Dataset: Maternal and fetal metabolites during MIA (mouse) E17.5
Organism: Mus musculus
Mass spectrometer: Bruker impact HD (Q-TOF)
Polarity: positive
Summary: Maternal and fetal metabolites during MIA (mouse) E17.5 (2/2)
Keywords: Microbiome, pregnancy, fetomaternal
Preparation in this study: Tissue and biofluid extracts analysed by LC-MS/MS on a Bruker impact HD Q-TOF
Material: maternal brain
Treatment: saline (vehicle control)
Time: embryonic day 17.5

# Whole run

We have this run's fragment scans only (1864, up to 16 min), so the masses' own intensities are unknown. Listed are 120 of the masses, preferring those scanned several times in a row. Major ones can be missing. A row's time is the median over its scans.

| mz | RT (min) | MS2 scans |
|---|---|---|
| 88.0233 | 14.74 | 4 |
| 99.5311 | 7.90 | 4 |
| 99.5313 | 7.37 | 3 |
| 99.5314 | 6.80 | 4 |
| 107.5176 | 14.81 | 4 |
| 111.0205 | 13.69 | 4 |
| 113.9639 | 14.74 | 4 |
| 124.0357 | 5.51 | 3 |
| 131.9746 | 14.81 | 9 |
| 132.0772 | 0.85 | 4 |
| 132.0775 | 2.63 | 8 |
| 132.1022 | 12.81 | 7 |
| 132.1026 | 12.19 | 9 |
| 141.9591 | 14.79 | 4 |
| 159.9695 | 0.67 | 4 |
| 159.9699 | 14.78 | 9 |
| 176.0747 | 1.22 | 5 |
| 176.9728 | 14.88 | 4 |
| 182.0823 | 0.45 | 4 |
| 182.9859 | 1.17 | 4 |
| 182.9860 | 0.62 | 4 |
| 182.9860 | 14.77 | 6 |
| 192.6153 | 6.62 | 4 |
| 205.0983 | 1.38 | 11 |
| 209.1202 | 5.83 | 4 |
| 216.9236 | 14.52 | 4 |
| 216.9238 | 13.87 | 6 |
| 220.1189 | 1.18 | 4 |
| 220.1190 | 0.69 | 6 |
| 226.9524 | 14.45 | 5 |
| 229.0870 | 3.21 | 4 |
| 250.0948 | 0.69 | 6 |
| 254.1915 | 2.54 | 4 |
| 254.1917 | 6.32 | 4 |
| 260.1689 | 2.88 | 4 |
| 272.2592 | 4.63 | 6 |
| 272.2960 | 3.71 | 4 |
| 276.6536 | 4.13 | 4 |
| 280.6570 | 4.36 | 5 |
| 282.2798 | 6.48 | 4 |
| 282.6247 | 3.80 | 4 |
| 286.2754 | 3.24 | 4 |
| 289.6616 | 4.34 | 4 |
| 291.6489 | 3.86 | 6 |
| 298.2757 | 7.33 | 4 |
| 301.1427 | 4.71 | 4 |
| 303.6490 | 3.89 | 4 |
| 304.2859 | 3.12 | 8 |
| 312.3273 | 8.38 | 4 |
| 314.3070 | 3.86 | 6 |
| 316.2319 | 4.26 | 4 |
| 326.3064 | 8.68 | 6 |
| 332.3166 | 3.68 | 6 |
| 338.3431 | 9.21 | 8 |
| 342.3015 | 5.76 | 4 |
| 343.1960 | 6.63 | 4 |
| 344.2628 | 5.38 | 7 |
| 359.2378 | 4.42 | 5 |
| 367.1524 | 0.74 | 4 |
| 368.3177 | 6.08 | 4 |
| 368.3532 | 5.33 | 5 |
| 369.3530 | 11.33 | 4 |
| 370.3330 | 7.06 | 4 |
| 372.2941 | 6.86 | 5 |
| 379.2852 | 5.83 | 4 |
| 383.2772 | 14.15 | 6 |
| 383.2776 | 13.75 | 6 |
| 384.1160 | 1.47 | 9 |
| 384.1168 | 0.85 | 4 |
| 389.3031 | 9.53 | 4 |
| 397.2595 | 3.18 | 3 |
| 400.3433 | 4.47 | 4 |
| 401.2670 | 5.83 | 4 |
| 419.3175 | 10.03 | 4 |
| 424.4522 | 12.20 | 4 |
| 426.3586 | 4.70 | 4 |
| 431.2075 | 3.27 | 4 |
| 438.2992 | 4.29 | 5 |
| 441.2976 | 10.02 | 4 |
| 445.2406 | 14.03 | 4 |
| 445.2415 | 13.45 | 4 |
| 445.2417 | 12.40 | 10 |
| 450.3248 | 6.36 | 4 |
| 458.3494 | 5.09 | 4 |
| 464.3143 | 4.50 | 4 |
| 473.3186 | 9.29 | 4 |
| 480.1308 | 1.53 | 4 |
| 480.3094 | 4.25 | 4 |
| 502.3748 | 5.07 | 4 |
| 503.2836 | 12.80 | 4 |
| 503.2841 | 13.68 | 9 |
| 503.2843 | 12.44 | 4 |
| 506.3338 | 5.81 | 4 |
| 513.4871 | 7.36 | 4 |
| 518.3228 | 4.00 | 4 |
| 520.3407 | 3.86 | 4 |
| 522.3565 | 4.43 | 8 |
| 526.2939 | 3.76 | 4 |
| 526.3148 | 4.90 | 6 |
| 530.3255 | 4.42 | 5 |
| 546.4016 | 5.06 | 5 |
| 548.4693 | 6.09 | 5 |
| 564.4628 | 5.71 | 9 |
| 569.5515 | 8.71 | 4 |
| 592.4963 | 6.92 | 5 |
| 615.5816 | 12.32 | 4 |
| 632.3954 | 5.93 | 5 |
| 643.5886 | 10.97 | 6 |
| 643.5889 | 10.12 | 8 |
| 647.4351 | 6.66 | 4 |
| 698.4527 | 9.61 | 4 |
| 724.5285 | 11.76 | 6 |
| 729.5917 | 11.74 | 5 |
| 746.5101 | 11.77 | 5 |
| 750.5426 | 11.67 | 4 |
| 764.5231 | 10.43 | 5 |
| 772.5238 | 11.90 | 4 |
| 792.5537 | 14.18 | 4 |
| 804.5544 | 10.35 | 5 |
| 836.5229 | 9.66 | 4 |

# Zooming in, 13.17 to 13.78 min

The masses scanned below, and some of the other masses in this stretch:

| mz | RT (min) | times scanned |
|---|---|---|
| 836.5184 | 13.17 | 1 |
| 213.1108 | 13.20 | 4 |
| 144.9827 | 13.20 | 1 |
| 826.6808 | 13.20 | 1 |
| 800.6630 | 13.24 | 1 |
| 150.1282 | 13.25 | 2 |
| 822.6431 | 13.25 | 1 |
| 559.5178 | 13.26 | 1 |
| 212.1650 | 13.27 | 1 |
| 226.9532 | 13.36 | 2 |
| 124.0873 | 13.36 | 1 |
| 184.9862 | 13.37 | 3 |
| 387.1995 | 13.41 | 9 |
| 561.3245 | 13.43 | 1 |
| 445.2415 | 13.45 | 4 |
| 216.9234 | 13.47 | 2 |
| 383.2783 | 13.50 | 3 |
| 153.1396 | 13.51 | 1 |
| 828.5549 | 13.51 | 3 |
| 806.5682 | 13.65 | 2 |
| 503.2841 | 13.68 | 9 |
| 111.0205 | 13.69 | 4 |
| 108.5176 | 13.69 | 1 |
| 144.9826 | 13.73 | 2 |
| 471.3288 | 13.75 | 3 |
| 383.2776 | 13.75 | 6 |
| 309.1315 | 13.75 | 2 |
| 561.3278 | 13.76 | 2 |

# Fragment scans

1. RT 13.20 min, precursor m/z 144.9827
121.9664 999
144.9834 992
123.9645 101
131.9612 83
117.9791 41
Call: Reads as inorganic or metal-containing ion.

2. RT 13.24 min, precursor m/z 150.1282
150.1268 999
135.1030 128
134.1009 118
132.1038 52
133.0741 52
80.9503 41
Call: Composition C10H16N+; not identified further.

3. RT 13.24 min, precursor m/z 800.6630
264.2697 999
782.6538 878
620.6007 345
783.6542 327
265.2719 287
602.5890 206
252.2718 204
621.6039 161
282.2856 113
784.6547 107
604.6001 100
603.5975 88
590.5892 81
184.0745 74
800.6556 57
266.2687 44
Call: C46H90NO9+; most likely C46H89NO9 as [M+H]+. No structure assigned.

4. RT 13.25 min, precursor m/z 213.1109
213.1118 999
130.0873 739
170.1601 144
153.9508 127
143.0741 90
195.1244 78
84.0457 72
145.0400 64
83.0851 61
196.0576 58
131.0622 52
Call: Low-mass fragments fit 83.0851 C6H11+.

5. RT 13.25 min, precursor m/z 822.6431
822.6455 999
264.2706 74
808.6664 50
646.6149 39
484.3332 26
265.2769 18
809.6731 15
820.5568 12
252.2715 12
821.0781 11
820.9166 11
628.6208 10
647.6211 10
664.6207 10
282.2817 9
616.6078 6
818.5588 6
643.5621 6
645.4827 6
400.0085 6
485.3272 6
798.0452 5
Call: Comes out with scan 3, and the two masses fit one molecule, C46H89NO9, as [M+H]+ there and [M+Na]+ here. So this ion is probably C46H89NNaO9+.

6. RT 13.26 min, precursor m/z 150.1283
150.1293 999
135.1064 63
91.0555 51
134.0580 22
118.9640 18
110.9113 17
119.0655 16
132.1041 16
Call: Losses from the precursor: C3H9N to 91.0555. Ion formula probably C10H16N+.

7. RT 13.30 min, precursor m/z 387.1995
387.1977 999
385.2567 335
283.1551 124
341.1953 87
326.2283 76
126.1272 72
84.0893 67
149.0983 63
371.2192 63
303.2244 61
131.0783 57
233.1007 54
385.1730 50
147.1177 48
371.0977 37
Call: Low-mass fragments fit 147.1177 C11H15+, 126.1272 C8H16N+.

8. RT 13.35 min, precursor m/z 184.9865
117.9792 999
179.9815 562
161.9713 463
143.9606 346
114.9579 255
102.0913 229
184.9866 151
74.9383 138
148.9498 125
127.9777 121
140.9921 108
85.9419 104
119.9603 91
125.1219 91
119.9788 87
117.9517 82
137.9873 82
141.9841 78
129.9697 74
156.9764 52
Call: Reads as inorganic or metal-containing ion.

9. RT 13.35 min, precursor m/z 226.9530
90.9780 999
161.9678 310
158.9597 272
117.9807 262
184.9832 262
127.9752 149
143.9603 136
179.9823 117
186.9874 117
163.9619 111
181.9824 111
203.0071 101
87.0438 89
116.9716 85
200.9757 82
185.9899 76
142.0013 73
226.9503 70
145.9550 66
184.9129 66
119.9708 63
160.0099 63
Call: Reads as salt cluster ion.

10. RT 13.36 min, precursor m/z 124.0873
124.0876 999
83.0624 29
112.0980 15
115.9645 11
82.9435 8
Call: Ion formula probably C6H10N3+.

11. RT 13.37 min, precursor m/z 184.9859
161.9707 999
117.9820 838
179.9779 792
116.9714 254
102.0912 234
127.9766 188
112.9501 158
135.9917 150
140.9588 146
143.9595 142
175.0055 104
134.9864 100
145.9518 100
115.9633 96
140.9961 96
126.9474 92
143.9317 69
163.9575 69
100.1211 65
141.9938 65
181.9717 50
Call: Reads as inorganic or metal-containing ion.

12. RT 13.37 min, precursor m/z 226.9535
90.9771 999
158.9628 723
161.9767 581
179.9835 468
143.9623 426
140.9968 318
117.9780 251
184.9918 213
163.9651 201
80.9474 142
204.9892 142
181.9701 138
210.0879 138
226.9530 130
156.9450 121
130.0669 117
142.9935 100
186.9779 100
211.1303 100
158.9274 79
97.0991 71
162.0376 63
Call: Reads as salt cluster ion.

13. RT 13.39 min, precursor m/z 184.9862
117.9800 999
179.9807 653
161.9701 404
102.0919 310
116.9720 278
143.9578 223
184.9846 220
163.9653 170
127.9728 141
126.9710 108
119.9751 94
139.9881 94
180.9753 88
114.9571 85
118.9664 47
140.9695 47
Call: Reads as inorganic or metal-containing ion.

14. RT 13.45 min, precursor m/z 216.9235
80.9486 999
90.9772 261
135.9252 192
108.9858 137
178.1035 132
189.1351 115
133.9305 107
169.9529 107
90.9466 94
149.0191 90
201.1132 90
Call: Reads as inorganic or metal-containing ion.

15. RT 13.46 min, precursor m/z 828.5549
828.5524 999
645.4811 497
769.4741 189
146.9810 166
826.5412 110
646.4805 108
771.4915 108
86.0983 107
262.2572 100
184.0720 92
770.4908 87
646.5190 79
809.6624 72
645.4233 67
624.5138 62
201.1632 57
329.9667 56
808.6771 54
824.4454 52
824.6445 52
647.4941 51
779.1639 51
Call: C46H80NNaO8P+; most likely C46H80NO8P as [M+Na]+. No structure assigned.

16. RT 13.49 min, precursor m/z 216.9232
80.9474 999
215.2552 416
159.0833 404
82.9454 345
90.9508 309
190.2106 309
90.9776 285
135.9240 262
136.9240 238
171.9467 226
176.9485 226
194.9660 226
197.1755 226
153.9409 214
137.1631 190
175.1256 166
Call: Reads as inorganic or metal-containing ion.

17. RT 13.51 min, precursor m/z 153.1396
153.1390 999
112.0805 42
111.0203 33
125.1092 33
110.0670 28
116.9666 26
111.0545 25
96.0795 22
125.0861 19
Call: Losses from the precursor: C2H4 to 125.1092. Ion formula probably C9H17N2+.

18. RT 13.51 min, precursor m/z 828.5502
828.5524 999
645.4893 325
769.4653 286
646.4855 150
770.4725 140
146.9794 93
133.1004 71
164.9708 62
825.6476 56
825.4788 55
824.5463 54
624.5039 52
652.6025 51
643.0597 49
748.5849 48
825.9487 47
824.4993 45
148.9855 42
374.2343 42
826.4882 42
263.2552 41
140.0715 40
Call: Losses from the precursor: HPO3 to 748.5849. Tentatively the lipid PC 38:6 (C46H80NO8P, [M+Na]+). This scan alone may not settle the call.

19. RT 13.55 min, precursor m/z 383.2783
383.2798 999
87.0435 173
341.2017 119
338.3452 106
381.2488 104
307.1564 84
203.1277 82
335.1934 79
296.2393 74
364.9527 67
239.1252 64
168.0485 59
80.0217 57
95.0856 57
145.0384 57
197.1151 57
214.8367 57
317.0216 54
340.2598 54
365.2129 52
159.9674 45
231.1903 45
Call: Low-mass fragments fit 95.0856 C7H11+, 87.0435 C4H7O2+.

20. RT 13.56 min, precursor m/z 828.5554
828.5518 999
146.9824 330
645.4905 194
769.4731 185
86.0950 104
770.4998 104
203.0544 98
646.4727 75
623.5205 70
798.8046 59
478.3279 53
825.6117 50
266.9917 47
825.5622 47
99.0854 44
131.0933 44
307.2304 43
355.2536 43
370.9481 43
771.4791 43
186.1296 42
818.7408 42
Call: Ion formula probably C46H80NNaO8P+.

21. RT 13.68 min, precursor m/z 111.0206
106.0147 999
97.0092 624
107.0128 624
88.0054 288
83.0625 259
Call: Ion formula probably C2H8O3P+. This scan alone may not settle the call. Much of the strong signal is not assigned to this ion.

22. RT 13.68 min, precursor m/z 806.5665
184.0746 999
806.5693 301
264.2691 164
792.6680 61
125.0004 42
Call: C46H81NO8P+; most likely C46H80NO8P as [M+H]+. No structure assigned.

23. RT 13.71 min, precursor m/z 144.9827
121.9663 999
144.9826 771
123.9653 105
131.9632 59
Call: Reads as inorganic or metal-containing ion.

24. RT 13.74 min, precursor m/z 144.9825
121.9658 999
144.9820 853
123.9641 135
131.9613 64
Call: Reads as inorganic or metal-containing ion.

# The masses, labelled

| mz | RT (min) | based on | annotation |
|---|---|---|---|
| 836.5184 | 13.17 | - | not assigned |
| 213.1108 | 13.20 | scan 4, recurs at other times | not assigned (perhaps background, or a peak's tail) |
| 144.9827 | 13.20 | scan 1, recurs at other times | probably an inorganic or metal-containing ion (perhaps background, or a peak's tail) |
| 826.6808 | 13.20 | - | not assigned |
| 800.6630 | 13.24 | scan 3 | probably C46H89NO9 [M+H]+ |
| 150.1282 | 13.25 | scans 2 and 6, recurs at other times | probably C10H16N+ (perhaps background, or a peak's tail) |
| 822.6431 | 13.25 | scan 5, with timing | probably [M+Na]+ of the molecule that gives 800.6630 (C46H89NO9) |
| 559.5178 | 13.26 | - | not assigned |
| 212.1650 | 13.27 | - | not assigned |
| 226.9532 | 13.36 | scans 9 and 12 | probably a salt cluster ion |
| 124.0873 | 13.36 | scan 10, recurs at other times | tentatively C6H10N3+ (perhaps background, or a peak's tail) |
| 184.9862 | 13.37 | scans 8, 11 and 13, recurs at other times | probably an inorganic or metal-containing ion (perhaps background, or a peak's tail) |
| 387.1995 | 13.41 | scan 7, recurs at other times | not assigned (perhaps background, or a peak's tail) |
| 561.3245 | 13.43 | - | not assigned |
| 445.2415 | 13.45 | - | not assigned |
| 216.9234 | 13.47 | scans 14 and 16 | probably an inorganic or metal-containing ion |
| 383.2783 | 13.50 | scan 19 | not assigned |
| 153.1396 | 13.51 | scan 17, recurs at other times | tentatively C9H17N2+ (perhaps background, or a peak's tail) |
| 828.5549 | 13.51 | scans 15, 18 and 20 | tentatively PC 38:6, C46H80NO8P [M+Na]+ |
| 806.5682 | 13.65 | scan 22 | probably C46H80NO8P [M+H]+ |
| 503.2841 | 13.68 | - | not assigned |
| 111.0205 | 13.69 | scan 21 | tentatively C2H8O3P+ (the spectrum may be mixed) |
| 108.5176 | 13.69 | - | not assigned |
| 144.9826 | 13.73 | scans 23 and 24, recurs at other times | probably an inorganic or metal-containing ion (perhaps background, or a peak's tail) |
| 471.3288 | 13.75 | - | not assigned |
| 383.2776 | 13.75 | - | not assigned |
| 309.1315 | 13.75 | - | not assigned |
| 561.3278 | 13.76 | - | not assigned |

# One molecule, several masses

- At 13.24 min, 2 masses probably come from one molecule, C46H89NO9: 800.6630 [M+H]+ and 822.6431 [M+Na]+.